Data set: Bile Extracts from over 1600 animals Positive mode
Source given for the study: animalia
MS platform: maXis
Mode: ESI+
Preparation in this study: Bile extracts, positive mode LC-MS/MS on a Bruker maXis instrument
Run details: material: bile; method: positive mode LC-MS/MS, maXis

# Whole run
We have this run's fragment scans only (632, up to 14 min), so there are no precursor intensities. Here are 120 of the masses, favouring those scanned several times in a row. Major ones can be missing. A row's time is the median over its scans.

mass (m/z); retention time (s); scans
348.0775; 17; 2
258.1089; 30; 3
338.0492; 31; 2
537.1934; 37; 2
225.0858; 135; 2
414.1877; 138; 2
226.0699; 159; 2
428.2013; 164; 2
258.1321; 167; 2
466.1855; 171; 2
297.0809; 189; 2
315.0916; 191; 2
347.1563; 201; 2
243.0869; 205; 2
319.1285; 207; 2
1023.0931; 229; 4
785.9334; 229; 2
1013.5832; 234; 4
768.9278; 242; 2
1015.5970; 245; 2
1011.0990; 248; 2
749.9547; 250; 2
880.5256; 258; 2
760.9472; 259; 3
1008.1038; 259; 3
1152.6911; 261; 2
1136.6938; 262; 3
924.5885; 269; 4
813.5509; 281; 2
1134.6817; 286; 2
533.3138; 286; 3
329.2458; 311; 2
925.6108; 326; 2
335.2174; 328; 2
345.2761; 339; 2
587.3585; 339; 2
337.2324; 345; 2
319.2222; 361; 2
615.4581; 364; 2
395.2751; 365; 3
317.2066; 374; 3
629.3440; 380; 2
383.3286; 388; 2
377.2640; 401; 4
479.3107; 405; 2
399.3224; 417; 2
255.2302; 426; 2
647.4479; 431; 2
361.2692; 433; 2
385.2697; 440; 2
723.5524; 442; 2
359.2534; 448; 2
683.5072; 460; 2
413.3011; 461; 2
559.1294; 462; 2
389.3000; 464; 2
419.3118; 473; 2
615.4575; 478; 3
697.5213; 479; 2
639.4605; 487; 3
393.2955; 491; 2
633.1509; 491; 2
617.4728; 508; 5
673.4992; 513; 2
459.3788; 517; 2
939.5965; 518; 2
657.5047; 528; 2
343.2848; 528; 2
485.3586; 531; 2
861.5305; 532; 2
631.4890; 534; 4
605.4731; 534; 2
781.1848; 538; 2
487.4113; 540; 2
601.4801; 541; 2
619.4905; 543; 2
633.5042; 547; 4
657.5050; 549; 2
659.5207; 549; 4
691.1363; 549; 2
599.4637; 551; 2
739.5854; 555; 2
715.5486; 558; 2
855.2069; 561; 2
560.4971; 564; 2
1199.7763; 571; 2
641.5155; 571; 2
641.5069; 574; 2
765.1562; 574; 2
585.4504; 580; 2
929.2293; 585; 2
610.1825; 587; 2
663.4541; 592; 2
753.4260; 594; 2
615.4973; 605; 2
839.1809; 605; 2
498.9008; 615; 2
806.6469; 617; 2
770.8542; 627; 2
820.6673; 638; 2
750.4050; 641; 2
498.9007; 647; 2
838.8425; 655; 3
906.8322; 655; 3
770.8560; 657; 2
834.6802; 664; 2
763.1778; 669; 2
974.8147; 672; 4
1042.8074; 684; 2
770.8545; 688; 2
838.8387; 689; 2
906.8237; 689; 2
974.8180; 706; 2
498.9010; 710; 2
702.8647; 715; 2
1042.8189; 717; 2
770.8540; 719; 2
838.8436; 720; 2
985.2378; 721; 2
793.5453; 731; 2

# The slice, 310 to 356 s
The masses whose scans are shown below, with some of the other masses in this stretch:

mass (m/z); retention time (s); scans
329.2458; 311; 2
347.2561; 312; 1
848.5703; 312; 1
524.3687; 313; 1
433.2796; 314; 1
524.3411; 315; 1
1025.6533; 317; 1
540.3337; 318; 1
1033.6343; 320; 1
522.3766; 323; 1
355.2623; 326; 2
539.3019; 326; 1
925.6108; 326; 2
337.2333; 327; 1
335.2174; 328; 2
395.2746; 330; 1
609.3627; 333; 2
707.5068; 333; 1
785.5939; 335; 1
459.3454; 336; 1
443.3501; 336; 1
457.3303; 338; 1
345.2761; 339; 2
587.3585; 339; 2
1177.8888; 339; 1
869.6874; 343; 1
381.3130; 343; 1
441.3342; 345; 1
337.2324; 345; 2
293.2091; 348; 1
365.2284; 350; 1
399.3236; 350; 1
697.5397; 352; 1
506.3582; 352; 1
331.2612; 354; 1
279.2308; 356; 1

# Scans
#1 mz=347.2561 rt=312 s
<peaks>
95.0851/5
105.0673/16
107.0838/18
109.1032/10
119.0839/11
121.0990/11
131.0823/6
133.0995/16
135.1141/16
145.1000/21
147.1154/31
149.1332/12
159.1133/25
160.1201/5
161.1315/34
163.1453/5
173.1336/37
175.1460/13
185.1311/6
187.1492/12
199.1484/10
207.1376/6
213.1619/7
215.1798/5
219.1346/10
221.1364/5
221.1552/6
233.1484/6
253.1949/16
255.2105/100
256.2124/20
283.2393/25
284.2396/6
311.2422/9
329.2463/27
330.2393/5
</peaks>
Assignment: Composition C22H35O3+; not identified further. Likely class: Steroids and steroid derivatives.
Candidates, with the chance of each: CC1C(=O)OC2CC3C4CCC5CC(O)CCC5(C)C4CCC3(C)C21 as [M+H]+ 13%; Dinordeoxycholic acid, CC(C(=O)O)C1CCC2C3CCC4CC(O)CCC4(C)C3CC(O)C12C as [M+H-H2O]+ 6%; Bis-nor-chenodeoxycholic-acid, CC(C(=O)O)C1CCC2C3C(O)CC4CC(O)CCC4(C)C3CCC12C as [M+H-H2O]+ 4%; none of these 77%
Peaks: 95.0851 C7H11+; 107.0838 C8H11+; 119.0839 C9H11+; 121.0990 C9H13+; 133.0995 C10H13+; 145.1000 C11H13+; 147.1154 C11H15+; 161.1315 C12H17+; 175.1460 C13H19+; 185.1311 C14H17+; 199.1484 C15H19+; 207.1376 C13H19O2+; 213.1619 C16H21+; 215.1798 C16H23+; 219.1346 C14H19O2+; 253.1949 C19H25+; 255.2105 C19H27+; 283.2393 C21H31+; 329.2463 C22H33O2+

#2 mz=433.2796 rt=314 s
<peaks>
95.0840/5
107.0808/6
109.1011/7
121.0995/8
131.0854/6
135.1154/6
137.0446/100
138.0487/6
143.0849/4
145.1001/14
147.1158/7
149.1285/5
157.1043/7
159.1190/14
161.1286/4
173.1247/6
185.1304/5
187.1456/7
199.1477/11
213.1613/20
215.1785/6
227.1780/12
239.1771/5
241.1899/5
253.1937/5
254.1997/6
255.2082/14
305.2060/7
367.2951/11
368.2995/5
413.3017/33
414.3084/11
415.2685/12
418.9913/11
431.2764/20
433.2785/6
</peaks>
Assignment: Losses from the precursor: H2O to 415.2685. Low-mass fragments fit 131.0854 C10H11+, 109.1011 C8H13+. Formula: undetermined. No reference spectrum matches.

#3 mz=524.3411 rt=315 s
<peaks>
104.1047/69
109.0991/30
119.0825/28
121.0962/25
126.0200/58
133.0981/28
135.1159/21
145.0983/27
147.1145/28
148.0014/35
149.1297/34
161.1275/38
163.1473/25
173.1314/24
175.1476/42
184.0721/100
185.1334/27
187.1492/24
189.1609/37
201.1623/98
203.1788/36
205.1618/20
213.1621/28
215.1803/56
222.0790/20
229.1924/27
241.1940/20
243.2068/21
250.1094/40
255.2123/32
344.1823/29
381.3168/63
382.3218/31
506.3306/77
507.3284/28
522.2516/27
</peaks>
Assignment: Losses from the precursor: H2O to 506.3306. Low-mass fragments fit 163.1473 C12H19+. Formula: undetermined. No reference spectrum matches. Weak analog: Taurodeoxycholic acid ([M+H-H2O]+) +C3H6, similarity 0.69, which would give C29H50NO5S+.

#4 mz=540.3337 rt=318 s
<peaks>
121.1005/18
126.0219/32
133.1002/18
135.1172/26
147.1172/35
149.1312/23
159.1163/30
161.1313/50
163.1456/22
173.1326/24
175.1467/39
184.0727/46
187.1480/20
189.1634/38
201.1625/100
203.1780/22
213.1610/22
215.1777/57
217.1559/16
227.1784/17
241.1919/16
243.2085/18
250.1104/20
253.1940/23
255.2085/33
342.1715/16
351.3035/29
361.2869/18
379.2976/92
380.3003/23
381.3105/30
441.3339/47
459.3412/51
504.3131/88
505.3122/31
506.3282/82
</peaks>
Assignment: Losses from the precursor: 2 H2O to 504.3131. Low-mass fragments fit 159.1163 C12H15+, 135.1172 C10H15+, 121.1005 C9H13+. Formula candidates: C29H50NO6S+ 0.47. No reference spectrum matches.

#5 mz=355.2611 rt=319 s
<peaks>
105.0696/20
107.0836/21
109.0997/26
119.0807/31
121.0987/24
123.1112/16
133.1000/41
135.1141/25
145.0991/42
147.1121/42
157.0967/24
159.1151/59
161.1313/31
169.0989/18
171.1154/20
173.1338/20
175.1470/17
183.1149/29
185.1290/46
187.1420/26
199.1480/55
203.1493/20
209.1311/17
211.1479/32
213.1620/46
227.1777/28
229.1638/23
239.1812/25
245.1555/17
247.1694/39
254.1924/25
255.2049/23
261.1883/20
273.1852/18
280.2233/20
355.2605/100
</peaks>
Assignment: Composition C24H35O2+; not identified further.
Peaks: 105.0696 C8H9+; 107.0836 C8H11+; 109.0997 C8H13+; 133.1000 C10H13+; 145.0991 C11H13+; 159.1151 C12H15+; 161.1313 C12H17+; 169.0989 C13H13+; 171.1154 C13H15+; 175.1470 C13H19+; 183.1149 C14H15+; 199.1480 C15H19+; 209.1311 C16H17+; 211.1479 C16H19+; 213.1620 C16H21+; 227.1777 C17H23+; 247.1694 C16H23O2+; 273.1852 C18H25O2+; 355.2605 C24H35O2+ (precursor)

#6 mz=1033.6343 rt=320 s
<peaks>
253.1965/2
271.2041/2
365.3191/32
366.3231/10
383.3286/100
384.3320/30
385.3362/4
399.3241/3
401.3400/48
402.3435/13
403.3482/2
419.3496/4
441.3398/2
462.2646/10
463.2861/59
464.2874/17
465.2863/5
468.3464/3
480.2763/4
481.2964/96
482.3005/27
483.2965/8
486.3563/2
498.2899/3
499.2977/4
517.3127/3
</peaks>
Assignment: Best ion formula, uncertain: C54H97O14S2+.

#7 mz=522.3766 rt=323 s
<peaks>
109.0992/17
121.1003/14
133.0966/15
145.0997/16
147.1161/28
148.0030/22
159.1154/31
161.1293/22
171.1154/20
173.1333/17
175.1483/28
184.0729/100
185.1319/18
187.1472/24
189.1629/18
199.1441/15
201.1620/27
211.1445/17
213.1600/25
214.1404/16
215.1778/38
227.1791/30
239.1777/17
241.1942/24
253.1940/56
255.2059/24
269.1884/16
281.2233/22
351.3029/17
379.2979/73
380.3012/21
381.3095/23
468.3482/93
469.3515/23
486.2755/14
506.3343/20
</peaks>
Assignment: Formula candidates: C30H52NO6+ 0.65. Assuming C30H52NO6+: assigned product ions: 468.3482 C30H46NO3+, 381.3095 C27H41O+, 379.2979 C27H39O+, 281.2233 C21H29+, 269.1884 C19H25O+, 253.1940 C19H25+, 241.1942 C18H25+, 239.1777 C18H23+, 227.1791 C17H23+, 215.1778 C16H23+, 214.1404 C11H20NO3+, 201.1620 C15H21+, 189.1629 C14H21+, 187.1472 C14H19+, 185.1319 C14H17+, 175.1483 C13H19+, 171.1154 C13H15+, 159.1154 C12H15+, 147.1161 C11H15+, 145.0997 C11H13+, 121.1003 C9H13+, 109.0992 C8H13+. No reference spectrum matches. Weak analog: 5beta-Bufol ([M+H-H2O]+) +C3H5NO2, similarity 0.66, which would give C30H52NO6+.

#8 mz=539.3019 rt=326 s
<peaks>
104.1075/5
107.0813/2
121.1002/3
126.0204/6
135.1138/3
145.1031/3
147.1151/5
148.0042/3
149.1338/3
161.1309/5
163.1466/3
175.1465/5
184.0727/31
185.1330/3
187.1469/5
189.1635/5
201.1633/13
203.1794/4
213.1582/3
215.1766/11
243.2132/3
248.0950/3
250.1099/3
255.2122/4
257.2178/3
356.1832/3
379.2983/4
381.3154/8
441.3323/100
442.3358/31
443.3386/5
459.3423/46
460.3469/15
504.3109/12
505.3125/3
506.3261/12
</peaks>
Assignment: Losses from the precursor: SO3 to 459.3423. Low-mass fragments fit 104.1075 C5H14NO+. Formula: undetermined. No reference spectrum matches.

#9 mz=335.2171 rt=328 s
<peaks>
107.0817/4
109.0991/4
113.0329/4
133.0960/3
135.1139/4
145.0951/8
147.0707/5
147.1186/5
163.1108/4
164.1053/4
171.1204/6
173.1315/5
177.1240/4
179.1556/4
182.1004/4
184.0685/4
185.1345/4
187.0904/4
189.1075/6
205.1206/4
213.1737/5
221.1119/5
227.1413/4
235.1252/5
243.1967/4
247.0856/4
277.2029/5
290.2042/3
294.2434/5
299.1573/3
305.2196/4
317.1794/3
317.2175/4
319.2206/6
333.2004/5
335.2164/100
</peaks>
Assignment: Best ion formula, uncertain: C20H31O4+. A better scan would help confirm this.

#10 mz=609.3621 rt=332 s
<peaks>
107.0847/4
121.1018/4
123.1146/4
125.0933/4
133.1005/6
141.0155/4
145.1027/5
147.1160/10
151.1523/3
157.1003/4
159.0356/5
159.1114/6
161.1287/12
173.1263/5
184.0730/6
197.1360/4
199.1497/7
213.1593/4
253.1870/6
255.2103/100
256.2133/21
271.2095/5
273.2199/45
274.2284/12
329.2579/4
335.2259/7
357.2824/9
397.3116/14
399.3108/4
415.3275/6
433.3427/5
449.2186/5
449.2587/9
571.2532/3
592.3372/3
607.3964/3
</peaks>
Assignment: Best ion formula, uncertain: C33H53O10+.
Peaks: 121.1018 C9H13+; 123.1146 C9H15+; 133.1005 C10H13+; 147.1160 C11H15+; 255.2103 C19H27+; 273.2199 C19H29O+; 399.3108 C23H43O5+; 433.3427 C31H45O+

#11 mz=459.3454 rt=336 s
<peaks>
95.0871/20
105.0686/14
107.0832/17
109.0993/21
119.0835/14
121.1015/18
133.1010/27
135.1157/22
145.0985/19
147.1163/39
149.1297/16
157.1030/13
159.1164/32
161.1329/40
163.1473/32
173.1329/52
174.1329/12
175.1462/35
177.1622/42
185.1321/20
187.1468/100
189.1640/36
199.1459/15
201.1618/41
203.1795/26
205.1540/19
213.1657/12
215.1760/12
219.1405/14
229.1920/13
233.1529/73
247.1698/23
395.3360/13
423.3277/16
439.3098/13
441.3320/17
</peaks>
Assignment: Likely formula C29H46O4 ([M+H]+, ion C29H47O4+). Likely class: Prenol lipids.
Peaks: 105.0686 C8H9+; 109.0993 C8H13+; 119.0835 C9H11+; 121.1015 C9H13+; 133.1010 C10H13+; 135.1157 C10H15+; 147.1163 C11H15+; 159.1164 C12H15+; 161.1329 C12H17+; 163.1473 C12H19+; 173.1329 C13H17+; 175.1462 C13H19+; 177.1622 C13H21+; 185.1321 C14H17+; 187.1468 C14H19+; 189.1640 C14H21+; 199.1459 C15H19+; 201.1618 C15H21+; 203.1795 C15H23+; 215.1760 C16H23+; 229.1920 C17H25+; 233.1529 C15H21O2+; 247.1698 C16H23O2+; 441.3320 C29H45O3+

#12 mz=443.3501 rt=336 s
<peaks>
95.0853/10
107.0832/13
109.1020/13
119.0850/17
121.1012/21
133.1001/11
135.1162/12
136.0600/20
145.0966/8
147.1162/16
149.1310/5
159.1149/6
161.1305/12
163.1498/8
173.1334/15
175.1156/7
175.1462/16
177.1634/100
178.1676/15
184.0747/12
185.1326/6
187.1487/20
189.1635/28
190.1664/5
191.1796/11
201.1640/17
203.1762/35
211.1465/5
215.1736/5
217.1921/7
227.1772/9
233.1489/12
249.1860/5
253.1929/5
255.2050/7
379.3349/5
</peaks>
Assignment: Likely formula C29H46O3 ([M+H]+, ion C29H47O3+). Likely class: Prenol lipids.
Peaks: 95.0853 C7H11+; 119.0850 C9H11+; 121.1012 C9H13+; 133.1001 C10H13+; 135.1162 C10H15+; 147.1162 C11H15+; 149.1310 C11H17+; 159.1149 C12H15+; 161.1305 C12H17+; 175.1462 C13H19+; 177.1634 C13H21+; 185.1326 C14H17+; 189.1635 C14H21+; 191.1796 C14H23+; 201.1640 C15H21+; 203.1762 C15H23+; 211.1465 C16H19+; 217.1921 C16H25+; 227.1772 C17H23+; 253.1929 C19H25+; 379.3349 C28H43+

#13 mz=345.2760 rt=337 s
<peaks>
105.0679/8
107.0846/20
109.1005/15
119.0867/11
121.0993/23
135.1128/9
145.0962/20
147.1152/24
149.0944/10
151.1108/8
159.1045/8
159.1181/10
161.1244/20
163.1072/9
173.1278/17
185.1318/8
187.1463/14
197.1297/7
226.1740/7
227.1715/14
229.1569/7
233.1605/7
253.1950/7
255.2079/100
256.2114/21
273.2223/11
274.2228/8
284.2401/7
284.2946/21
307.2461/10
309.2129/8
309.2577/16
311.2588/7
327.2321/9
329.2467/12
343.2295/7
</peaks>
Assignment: Best ion formula, uncertain: C23H37O2+.
Peaks: 105.0679 C8H9+; 107.0846 C8H11+; 109.1005 C8H13+; 121.0993 C9H13+; 147.1152 C11H15+; 149.0944 C10H13O+; 151.1108 C10H15O+; 185.1318 C14H17+; 187.1463 C14H19+; 229.1569 C16H21O+; 255.2079 C19H27+; 309.2577 C23H33+; 329.2467 C22H33O2+

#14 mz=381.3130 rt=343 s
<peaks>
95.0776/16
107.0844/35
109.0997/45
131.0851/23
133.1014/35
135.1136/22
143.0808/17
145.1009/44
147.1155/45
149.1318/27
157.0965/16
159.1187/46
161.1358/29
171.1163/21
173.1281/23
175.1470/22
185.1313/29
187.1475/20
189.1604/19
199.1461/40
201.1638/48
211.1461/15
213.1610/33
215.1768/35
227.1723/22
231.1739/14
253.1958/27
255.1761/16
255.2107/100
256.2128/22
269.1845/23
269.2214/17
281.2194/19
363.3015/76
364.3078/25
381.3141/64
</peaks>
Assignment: Best ion formula, uncertain: C27H41O+.
Peaks: 107.0844 C8H11+; 109.0997 C8H13+; 131.0851 C10H11+; 133.1014 C10H13+; 145.1009 C11H13+; 147.1155 C11H15+; 149.1318 C11H17+; 171.1163 C13H15+; 175.1470 C13H19+; 185.1313 C14H17+; 187.1475 C14H19+; 199.1461 C15H19+; 201.1638 C15H21+; 211.1461 C16H19+; 213.1610 C16H21+; 215.1768 C16H23+; 231.1739 C16H23O+; 253.1958 C19H25+; 255.2107 C19H27+; 363.3015 C27H39+; 381.3141 C27H41O+ (precursor)

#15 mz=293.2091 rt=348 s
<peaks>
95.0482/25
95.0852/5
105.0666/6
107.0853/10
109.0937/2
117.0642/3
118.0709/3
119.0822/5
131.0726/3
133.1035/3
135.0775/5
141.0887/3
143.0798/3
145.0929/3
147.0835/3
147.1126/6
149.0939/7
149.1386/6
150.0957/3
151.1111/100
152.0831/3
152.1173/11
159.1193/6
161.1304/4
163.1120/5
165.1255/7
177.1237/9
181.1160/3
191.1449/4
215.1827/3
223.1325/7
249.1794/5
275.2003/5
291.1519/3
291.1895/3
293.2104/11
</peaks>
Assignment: Composition C18H29O3+; not identified further.
Peaks: 95.0482 C6H7O+; 95.0852 C7H11+; 107.0853 C8H11+; 149.0939 C10H13O+; 151.1111 C10H15O+; 161.1304 C12H17+; 163.1120 C11H15O+; 165.1255 C11H17O+; 223.1325 C13H19O3+; 275.2003 C18H27O2+; 293.2104 C18H29O3+ (precursor)

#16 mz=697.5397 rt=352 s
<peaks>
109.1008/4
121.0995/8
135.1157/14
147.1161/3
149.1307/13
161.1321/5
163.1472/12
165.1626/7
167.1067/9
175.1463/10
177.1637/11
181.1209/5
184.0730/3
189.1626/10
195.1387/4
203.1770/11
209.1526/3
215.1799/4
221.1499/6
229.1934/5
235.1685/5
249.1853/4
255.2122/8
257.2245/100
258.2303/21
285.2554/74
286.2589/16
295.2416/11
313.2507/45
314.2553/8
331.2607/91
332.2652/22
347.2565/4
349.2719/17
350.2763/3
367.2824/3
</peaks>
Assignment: Best ion formula, uncertain: C44H73O6+.
Peaks: 109.1008 C8H13+; 121.0995 C9H13+; 135.1157 C10H15+; 149.1307 C11H17+; 161.1321 C12H17+; 163.1472 C12H19+; 165.1626 C12H21+; 167.1067 C10H15O2+; 175.1463 C13H19+; 177.1637 C13H21+; 181.1209 C11H17O2+; 189.1626 C14H21+; 203.1770 C15H23+; 229.1934 C17H25+; 235.1685 C15H23O2+; 257.2245 C19H29+; 285.2554 C21H33+; 295.2416 C22H31+; 313.2507 C22H33O+; 331.2607 C22H35O2+; 347.2565 C22H35O3+; 349.2719 C22H37O3+

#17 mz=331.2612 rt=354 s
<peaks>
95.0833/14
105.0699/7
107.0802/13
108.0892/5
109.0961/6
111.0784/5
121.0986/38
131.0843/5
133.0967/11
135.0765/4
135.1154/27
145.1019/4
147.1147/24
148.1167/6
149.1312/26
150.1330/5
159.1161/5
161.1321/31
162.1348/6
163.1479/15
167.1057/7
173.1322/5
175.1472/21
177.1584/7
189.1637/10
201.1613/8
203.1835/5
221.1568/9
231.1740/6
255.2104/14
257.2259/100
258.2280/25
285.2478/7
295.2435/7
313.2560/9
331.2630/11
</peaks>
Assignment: Composition C22H35O2+; not identified further.
Candidates, with the chance of each: CC(C(=O)O)C1CCC2C3CCC4CC=CCC4(C)C3CCC12C as [M+H]+ 16%; CC12CCCCC1CCC1C2CCC2(C)C1CCC21CCC(=O)O1 as [M+H]+ 8%; CC1C(=O)OC2CC3C4CCC5CCCCC5(C)C4CCC3(C)C21 as [M+H]+ (in silico) 7%; Dinorlithocholic acid, CC(C(=O)O)C1CCC2C3CCC4CC(O)CCC4(C)C3CCC12C as [M+H-H2O]+ 4%; none of these 65%
Peaks: 105.0699 C8H9+; 111.0784 C7H11O+; 131.0843 C10H11+; 135.1154 C10H15+; 147.1147 C11H15+; 149.1312 C11H17+; 159.1161 C12H15+; 161.1321 C12H17+; 163.1479 C12H19+; 167.1057 C10H15O2+; 173.1322 C13H17+; 175.1472 C13H19+; 189.1637 C14H21+; 201.1613 C15H21+; 231.1740 C16H23O+; 255.2104 C19H27+; 257.2259 C19H29+; 331.2630 C22H35O2+ (precursor)

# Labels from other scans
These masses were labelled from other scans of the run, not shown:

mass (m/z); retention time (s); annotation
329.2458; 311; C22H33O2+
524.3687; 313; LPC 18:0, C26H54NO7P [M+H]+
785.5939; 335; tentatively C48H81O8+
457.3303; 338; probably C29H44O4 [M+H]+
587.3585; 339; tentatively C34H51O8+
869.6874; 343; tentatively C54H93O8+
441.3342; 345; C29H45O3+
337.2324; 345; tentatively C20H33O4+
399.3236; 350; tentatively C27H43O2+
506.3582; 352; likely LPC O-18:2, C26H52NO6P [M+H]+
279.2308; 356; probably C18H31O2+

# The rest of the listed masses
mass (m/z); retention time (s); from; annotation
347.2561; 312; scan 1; C22H35O3+
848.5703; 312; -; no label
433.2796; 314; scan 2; no label
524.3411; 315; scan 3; no label
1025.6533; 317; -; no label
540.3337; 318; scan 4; no label
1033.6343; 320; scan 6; tentatively C54H97O14S2+
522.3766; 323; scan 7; no label
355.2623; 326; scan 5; C24H35O2+
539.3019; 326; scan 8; no label
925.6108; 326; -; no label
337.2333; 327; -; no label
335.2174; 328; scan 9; tentatively C20H31O4+
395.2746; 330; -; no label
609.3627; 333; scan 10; tentatively C33H53O10+
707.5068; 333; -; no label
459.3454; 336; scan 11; probably C29H46O4 [M+H]+
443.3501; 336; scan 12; probably C29H46O3 [M+H]+
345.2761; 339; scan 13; tentatively C23H37O2+
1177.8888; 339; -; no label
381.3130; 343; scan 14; tentatively C27H41O+
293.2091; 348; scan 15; C18H29O3+
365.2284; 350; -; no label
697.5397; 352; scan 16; tentatively C44H73O6+
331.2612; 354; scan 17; C22H35O2+